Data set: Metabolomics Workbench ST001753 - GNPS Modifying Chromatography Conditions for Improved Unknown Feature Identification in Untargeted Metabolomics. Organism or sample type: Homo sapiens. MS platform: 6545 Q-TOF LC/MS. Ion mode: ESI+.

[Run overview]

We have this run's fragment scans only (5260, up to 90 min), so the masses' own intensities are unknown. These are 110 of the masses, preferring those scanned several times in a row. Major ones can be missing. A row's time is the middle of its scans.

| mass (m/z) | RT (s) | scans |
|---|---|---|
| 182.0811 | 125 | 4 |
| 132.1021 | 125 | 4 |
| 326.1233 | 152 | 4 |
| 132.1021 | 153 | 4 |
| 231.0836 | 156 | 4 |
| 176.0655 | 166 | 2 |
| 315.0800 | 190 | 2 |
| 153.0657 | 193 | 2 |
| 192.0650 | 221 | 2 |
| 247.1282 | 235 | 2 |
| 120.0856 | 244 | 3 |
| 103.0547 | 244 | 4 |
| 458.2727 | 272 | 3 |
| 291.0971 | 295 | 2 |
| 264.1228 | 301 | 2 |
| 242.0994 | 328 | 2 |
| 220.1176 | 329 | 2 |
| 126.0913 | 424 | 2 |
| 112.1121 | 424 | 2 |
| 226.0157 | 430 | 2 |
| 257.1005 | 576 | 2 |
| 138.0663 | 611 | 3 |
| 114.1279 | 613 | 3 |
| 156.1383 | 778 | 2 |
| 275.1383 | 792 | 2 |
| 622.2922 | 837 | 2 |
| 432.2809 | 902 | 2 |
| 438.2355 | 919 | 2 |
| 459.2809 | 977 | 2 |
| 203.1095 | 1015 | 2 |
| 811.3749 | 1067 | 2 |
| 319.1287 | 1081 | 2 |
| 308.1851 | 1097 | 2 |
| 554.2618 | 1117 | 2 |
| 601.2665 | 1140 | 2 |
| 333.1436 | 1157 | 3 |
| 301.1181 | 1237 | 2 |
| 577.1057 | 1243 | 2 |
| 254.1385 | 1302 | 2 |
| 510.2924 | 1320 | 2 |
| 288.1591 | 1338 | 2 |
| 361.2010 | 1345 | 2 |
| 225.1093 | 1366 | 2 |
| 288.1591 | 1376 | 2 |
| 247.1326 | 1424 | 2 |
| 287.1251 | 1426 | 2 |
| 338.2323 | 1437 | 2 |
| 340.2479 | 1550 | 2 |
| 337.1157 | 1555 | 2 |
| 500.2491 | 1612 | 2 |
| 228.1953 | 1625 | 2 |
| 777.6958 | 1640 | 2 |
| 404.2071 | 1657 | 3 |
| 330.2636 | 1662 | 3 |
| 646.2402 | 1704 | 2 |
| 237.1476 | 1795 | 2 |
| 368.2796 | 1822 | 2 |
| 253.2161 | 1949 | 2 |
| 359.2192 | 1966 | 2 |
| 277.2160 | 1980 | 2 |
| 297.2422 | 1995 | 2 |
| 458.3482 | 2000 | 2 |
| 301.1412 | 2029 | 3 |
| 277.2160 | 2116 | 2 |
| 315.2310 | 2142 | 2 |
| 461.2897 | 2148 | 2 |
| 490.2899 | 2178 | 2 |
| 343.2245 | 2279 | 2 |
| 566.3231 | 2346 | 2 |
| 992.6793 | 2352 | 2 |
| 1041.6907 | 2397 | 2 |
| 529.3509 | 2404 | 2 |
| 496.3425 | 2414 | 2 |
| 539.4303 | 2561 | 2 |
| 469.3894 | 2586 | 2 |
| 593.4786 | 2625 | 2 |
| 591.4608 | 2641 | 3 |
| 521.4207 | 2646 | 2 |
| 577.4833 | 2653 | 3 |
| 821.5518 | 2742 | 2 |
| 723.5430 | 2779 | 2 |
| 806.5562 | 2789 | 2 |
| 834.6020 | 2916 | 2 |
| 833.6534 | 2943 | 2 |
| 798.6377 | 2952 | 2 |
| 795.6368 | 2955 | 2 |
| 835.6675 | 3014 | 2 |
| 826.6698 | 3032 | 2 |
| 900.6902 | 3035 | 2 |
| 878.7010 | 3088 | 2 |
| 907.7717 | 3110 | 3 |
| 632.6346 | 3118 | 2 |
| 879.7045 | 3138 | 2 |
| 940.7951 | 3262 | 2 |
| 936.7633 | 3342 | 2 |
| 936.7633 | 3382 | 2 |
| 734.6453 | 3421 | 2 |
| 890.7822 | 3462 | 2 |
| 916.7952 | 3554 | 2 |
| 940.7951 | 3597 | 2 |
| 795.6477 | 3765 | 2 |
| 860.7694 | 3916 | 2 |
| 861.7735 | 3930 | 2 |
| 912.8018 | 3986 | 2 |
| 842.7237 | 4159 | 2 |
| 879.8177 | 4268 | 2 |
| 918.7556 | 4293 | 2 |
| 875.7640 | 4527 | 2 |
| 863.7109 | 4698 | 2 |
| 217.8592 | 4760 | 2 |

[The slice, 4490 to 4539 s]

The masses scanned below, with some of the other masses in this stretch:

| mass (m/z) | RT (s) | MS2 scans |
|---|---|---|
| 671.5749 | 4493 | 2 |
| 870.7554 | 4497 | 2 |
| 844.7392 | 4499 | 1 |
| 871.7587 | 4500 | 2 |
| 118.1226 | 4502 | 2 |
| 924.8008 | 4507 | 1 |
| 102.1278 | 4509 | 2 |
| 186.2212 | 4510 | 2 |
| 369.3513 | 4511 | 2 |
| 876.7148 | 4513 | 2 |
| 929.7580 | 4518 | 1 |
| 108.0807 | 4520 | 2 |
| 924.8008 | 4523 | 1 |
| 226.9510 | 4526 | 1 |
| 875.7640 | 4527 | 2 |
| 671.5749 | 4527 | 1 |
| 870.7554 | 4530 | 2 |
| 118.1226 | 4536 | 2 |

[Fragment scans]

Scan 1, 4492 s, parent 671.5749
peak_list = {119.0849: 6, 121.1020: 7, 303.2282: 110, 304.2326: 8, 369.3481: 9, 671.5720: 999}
C45H76NaO2+; most likely C45H76O2 as [M+Na]+. No structure assigned. Likely class: Steroids and steroid derivatives.
Peak assignments:
- 671.5720 C45H76NaO2+ precursor
- 303.2282 C18H32NaO2+
- 119.0849 C9H11+

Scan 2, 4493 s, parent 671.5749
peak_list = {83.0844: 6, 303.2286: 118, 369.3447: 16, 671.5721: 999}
A weak lead: CE 18:2, C45H76O2, [M+Na]+. This scan alone may not settle the call.
Peak assignments:
- 671.5721 C45H76NaO2+ precursor
- 303.2286 C18H32NaO2+
- 83.0844 C6H11+

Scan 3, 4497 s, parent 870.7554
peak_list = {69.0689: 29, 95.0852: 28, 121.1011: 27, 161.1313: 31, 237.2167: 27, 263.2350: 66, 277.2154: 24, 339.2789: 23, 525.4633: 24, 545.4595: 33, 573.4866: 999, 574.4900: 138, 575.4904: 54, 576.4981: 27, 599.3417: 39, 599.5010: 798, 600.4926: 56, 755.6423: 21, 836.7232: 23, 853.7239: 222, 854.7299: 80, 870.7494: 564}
[M+NH4]+ of TG 52:5, C55H96O6 (rule-based lipid annotation).
Peak assignments:
- 870.7494 C55H100NO6+ precursor
- 853.7239 C55H97O6+ loss of NH3
- 599.5010 C39H67O4+
- 573.4866 C37H65O4+
- 263.2350 C18H31O+

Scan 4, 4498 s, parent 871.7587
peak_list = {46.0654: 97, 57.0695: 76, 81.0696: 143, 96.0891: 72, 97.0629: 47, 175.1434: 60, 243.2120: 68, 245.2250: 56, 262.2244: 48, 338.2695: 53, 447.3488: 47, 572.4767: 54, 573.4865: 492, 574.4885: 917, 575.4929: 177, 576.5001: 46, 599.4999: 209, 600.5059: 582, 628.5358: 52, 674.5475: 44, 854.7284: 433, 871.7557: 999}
The ion is C55H100NO6+. The selected precursor is its M+1 isotope peak.

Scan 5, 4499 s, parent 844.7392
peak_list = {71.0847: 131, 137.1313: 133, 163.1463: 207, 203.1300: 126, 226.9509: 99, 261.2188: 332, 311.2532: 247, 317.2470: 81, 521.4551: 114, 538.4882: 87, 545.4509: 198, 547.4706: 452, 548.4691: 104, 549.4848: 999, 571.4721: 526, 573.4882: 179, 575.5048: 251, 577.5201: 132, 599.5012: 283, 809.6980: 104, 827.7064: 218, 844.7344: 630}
[M+NH4]+ of TG 50:4, C53H94O6 (rule-based lipid annotation).
Peak assignments:
- 844.7344 C53H98NO6+ precursor
- 827.7064 C53H95O6+ loss of NH3
- 809.6980 C53H93O5+ loss of H2O + NH3
- 599.5012 C39H67O4+
- 577.5201 C37H69O4+
- 575.5048 C37H67O4+
- 573.4882 C37H65O4+
- 571.4721 C37H63O4+
- 549.4848 C35H65O4+
- 547.4706 C35H63O4+
- 521.4551 C33H61O4+
- 317.2470 C21H33O2+
- 203.1300 C13H17NO+•
- 137.1313 C10H17+
- 71.0847 C5H11+

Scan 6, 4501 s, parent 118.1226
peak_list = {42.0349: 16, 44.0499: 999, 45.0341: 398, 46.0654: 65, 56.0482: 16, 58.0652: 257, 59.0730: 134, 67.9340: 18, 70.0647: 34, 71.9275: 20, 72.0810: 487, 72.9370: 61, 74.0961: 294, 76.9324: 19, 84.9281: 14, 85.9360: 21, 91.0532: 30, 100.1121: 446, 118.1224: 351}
Neutral formula C6H15NO ([M+H]+); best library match N,N-Diethylethanolamine, SMILES CCN(CC)CCO.
Peak assignments:
- 118.1224 C6H16NO+ precursor
- 100.1121 C6H14N+ loss of H2O
- 74.0961 C4H12N+ loss of C2H4O
- 72.0810 C4H10N+ loss of C2H6O
- 70.0647 C4H8N+
- 58.0652 C3H8N+ loss of C3H8O
- 46.0654 C2H8N+ loss of C4H8O
- 45.0341 C2H5O+ loss of C4H11N
- 44.0499 C2H6N+ loss of C4H10O

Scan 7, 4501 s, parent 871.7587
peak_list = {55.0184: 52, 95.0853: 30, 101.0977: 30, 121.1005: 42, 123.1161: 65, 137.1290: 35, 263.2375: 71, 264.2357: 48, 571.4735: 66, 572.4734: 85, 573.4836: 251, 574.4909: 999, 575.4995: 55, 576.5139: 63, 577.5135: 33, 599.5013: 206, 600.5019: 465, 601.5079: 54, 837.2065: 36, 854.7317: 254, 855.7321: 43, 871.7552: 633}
The ion is C55H100NO6+. The selected precursor is its M+1 isotope peak.

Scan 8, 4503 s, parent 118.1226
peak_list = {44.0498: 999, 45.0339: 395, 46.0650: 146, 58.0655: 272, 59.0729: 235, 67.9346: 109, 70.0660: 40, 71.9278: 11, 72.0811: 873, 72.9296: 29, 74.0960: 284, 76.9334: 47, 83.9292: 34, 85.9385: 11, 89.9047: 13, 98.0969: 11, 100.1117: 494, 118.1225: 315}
Neutral formula C6H15NO ([M+H]+); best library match N,N-Diethylethanolamine, SMILES CCN(CC)CCO.
Peak assignments:
- 118.1225 C6H16NO+ precursor
- 100.1117 C6H14N+ loss of H2O
- 74.0960 C4H12N+ loss of C2H4O
- 72.0811 C4H10N+ loss of C2H6O
- 58.0655 C3H8N+ loss of C3H8O
- 46.0650 C2H8N+ loss of C4H8O
- 45.0339 C2H5O+ loss of C4H11N
- 44.0498 C2H6N+ loss of C4H10O

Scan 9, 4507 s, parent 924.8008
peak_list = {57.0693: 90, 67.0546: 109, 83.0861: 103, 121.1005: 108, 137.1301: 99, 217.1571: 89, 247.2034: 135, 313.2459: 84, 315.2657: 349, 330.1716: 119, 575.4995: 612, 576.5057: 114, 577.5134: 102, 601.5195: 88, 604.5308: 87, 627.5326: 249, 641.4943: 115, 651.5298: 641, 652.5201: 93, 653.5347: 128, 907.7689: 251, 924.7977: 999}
The ion is C59H106NO6+.

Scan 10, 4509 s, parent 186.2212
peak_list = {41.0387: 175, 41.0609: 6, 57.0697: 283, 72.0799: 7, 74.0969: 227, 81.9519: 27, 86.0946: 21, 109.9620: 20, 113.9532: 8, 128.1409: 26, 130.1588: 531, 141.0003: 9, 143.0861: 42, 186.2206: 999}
The ion is C12H28N+.
Peak assignments:
- 186.2206 C12H28N+ precursor
- 130.1588 C8H20N+ loss of C4H8
- 74.0969 C4H12N+ loss of C8H16
- 57.0697 C4H9+ loss of C8H19N
- 41.0387 C3H5+

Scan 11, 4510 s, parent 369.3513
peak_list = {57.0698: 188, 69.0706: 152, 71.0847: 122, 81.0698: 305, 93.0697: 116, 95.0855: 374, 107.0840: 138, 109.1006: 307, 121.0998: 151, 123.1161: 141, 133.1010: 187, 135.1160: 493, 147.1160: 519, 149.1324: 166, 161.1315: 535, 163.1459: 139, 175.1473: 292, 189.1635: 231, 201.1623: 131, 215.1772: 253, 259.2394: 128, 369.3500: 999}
The ion is C27H45+. Likely class: Steroids and steroid derivatives.
Peak assignments:
- 369.3500 C27H45+ precursor
- 189.1635 C14H21+ loss of C13H24
- 175.1473 C13H19+ loss of C14H26
- 161.1315 C12H17+
- 149.1324 C11H17+
- 147.1160 C11H15+
- 135.1160 C10H15+
- 133.1010 C10H13+
- 123.1161 C9H15+
- 109.1006 C8H13+
- 95.0855 C7H11+
- 93.0697 C7H9+
- 81.0698 C6H9+
- 71.0847 C5H11+
- 69.0706 C5H9+
- 57.0698 C4H9+

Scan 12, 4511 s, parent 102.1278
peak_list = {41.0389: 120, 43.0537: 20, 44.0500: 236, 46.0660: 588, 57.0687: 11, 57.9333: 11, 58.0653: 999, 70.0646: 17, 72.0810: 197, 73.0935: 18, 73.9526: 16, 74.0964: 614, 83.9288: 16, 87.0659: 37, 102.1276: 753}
[M+H]+ of C6H15N; a weak lead is Triethylamine, CCN(CC)CC or something close to it. Likely class: Organonitrogen compounds.
Peak assignments:
- 102.1276 C6H16N+ precursor
- 74.0964 C4H12N+ loss of C2H4
- 72.0810 C4H10N+ loss of C2H6
- 58.0653 C3H8N+ loss of C3H8
- 44.0500 C2H6N+ loss of C4H10
- 41.0389 C3H5+
Chance of each structure for C6H15N [M+H]+:
- Triethylamine, CCN(CC)CC, p=48%
- not listed, p=52%

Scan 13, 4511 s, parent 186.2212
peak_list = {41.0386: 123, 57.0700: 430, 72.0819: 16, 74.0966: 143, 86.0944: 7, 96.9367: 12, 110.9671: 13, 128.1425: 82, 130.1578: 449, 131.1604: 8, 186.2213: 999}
The ion is C12H28N+.
Peak assignments:
- 186.2213 C12H28N+ precursor
- 130.1578 C8H20N+ loss of C4H8
- 128.1425 C8H18N+ loss of C4H10
- 74.0966 C4H12N+ loss of C8H16
- 57.0700 C4H9+ loss of C8H19N
- 41.0386 C3H5+

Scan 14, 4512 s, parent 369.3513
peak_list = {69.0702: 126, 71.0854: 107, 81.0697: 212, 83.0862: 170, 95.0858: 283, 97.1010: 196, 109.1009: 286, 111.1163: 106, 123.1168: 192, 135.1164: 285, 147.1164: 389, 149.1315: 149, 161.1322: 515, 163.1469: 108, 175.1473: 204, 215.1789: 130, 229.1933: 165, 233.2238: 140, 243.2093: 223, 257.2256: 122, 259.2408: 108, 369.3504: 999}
The ion is C27H45+. Likely class: Steroids and steroid derivatives.
Peak assignments:
- 369.3504 C27H45+ precursor
- 259.2408 C19H31+ loss of C8H14
- 257.2256 C19H29+ loss of C8H16
- 243.2093 C18H27+ loss of C9H18
- 215.1789 C16H23+ loss of C11H22
- 175.1473 C13H19+ loss of C14H26
- 163.1469 C12H19+
- 161.1322 C12H17+
- 149.1315 C11H17+
- 147.1164 C11H15+
- 135.1164 C10H15+
- 123.1168 C9H15+
- 111.1163 C8H15+
- 109.1009 C8H13+
- 97.1010 C7H13+
- 95.0858 C7H11+
- 83.0862 C6H11+
- 81.0697 C6H9+
- 71.0854 C5H11+
- 69.0702 C5H9+

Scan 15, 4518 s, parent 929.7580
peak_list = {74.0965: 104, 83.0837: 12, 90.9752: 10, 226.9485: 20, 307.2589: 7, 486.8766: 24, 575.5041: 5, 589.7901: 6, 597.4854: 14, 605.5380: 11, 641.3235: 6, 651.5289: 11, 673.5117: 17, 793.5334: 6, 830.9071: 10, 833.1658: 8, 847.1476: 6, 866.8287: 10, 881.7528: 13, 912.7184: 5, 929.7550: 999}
Mass differences fit CH4S to 881.7528. By mass alone: 74.0965 C4H12N+.

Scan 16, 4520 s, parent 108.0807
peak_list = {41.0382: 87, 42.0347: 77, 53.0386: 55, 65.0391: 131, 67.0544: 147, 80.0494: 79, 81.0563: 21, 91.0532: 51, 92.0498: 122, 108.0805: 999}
Tentative: 2,6-Dimethylpyridine (C7H9N, [M+H]+), Cc1cccc(C)n1, or a close isomer. Class: Organoheterocyclic compounds > Pyridines and derivatives.
Peak assignments:
- 108.0805 C7H10N+ precursor
- 92.0498 C6H6N+ loss of CH4
- 80.0494 C5H6N+ loss of C2H4
- 67.0544 C5H7+ loss of C2H3N
- 65.0391 C5H5+ loss of C2H5N
- 42.0347 C2H4N+ loss of C5H6
- 41.0382 C3H5+ loss of C4H5N

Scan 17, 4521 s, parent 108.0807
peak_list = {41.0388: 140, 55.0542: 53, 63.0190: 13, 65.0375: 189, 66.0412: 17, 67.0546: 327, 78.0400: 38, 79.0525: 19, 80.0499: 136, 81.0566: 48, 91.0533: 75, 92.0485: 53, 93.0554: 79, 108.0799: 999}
The ion is C7H10N+. Likely class: Pyridines and derivatives.
Peak assignments:
- 108.0799 C7H10N+ precursor
- 92.0485 C6H6N+ loss of CH4
- 91.0533 C7H7+ loss of NH3
- 80.0499 C5H6N+ loss of C2H4
- 67.0546 C5H7+ loss of C2H3N
- 65.0375 C5H5+ loss of C2H5N
- 55.0542 C4H7+ loss of C3H3N
- 41.0388 C3H5+ loss of C4H5N

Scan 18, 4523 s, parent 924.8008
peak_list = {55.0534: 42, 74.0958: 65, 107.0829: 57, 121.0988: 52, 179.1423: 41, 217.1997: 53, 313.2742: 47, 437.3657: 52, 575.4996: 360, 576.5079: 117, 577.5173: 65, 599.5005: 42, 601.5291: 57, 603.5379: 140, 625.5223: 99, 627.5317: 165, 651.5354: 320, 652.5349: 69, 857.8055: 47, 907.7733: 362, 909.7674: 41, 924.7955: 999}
The ion is C59H106NO6+.
Peak assignments:
- 924.7955 C59H106NO6+ precursor
- 907.7733 C59H103O6+ loss of NH3
- 651.5354 C43H71O4+
- 627.5317 C41H71O4+
- 603.5379 C42H69NO+•
- 599.5005 C39H67O4+
- 577.5173 C37H69O4+
- 576.5079 C37H68O4+•
- 575.4996 C37H67O4+
- 437.3657 C30H47NO+•
- 313.2742 C19H37O3+
- 179.1423 C12H19O+
- 55.0534 C4H7+

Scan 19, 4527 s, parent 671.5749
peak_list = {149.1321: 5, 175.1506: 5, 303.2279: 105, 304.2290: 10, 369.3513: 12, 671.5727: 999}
A weak lead: CE 18:2, C45H76O2, [M+Na]+.
Peak assignments:
- 671.5727 C45H76NaO2+ precursor
- 369.3513 C27H45+
- 303.2279 C18H32NaO2+
- 149.1321 C11H17+

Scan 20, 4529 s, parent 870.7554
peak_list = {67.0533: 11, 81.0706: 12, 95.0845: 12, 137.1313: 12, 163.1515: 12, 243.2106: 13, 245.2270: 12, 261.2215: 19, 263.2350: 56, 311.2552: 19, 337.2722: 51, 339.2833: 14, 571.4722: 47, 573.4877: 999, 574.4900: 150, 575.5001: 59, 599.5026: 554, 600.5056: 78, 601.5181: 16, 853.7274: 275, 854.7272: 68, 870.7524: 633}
Level 3: TG 52:5 | C55H96O6 | [M+NH4]+.
Peak assignments:
- 870.7524 C55H100NO6+ precursor
- 853.7274 C55H97O6+ loss of NH3
- 599.5026 C39H67O4+
- 575.5001 C37H67O4+
- 573.4877 C37H65O4+
- 571.4722 C37H63O4+
- 337.2722 C21H37O3+

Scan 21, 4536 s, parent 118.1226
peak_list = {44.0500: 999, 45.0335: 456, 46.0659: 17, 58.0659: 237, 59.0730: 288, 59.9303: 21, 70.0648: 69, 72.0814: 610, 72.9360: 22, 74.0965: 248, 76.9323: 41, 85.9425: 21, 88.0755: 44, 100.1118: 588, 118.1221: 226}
[M+H]+, C6H15NO, CCN(CC)CCO, N,N-Diethylethanolamine [level 2].
Peak assignments:
- 118.1221 C6H16NO+ precursor
- 100.1118 C6H14N+ loss of H2O
- 74.0965 C4H12N+ loss of C2H4O
- 72.0814 C4H10N+ loss of C2H6O
- 70.0648 C4H8N+
- 58.0659 C3H8N+ loss of C3H8O
- 46.0659 C2H8N+ loss of C4H8O
- 45.0335 C2H5O+ loss of C4H11N
- 44.0500 C2H6N+ loss of C4H10O

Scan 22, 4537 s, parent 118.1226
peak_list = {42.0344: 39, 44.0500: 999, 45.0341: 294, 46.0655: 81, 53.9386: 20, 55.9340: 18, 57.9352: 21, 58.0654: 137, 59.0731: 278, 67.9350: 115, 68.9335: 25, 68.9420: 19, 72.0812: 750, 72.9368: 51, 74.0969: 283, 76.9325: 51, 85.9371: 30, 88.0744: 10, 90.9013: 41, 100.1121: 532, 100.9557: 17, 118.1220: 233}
Neutral formula C6H15NO ([M+H]+); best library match N,N-Diethylethanolamine, SMILES C(CO)N(CC)CC. (Organic nitrogen compounds > Organonitrogen compounds).
Peak assignments:
- 118.1220 C6H16NO+ precursor
- 100.1121 C6H14N+ loss of H2O
- 74.0969 C4H12N+ loss of C2H4O
- 72.0812 C4H10N+ loss of C2H6O
- 58.0654 C3H8N+ loss of C3H8O
- 46.0655 C2H8N+ loss of C4H8O
- 45.0341 C2H5O+ loss of C4H11N
- 44.0500 C2H6N+ loss of C4H10O

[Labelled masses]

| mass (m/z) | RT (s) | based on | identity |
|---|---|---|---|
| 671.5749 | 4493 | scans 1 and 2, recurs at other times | tentatively CE 18:2, C45H76O2 [M+Na]+ (perhaps background, or a peak's tail) |
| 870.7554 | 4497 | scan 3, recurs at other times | TG 52:5, C55H96O6 [M+NH4]+ (perhaps background, or a peak's tail) |
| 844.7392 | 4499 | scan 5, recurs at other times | TG 50:4, C53H94O6 [M+NH4]+ (perhaps background, or a peak's tail) |
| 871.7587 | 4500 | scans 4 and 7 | perhaps an isotope peak of C55H100NO6+ |
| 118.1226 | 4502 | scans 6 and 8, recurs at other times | putatively N,N-Diethylethanolamine, C6H15NO [M+H]+, usually a lab contaminant (perhaps background, or a peak's tail) |
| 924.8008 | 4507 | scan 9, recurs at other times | probably C59H106NO6+ (perhaps background, or a peak's tail) |
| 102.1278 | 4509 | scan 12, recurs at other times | tentatively Triethylamine or an isomer, C6H15N [M+H]+, usually a lab contaminant (perhaps background, or a peak's tail) |
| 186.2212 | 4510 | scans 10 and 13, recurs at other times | C12H28N+ (perhaps background, or a peak's tail) |
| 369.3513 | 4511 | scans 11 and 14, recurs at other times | C27H45+ (perhaps background, or a peak's tail) |
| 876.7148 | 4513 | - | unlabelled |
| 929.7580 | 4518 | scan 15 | unlabelled |
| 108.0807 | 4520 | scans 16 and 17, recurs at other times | tentatively 2,6-Dimethylpyridine or an isomer, C7H9N [M+H]+, usually a lab contaminant (perhaps background, or a peak's tail) |
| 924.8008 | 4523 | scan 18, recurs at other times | C59H106NO6+ (perhaps background, or a peak's tail) |
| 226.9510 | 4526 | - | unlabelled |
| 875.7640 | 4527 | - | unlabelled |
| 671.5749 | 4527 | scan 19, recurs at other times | tentatively CE 18:2, C45H76O2 [M+Na]+ (perhaps background, or a peak's tail) |
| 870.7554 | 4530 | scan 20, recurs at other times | TG 52:5, C55H96O6 [M+NH4]+ (perhaps background, or a peak's tail) |
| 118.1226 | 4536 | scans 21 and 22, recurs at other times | putatively N,N-Diethylethanolamine, C6H15NO [M+H]+, usually a lab contaminant (perhaps background, or a peak's tail) |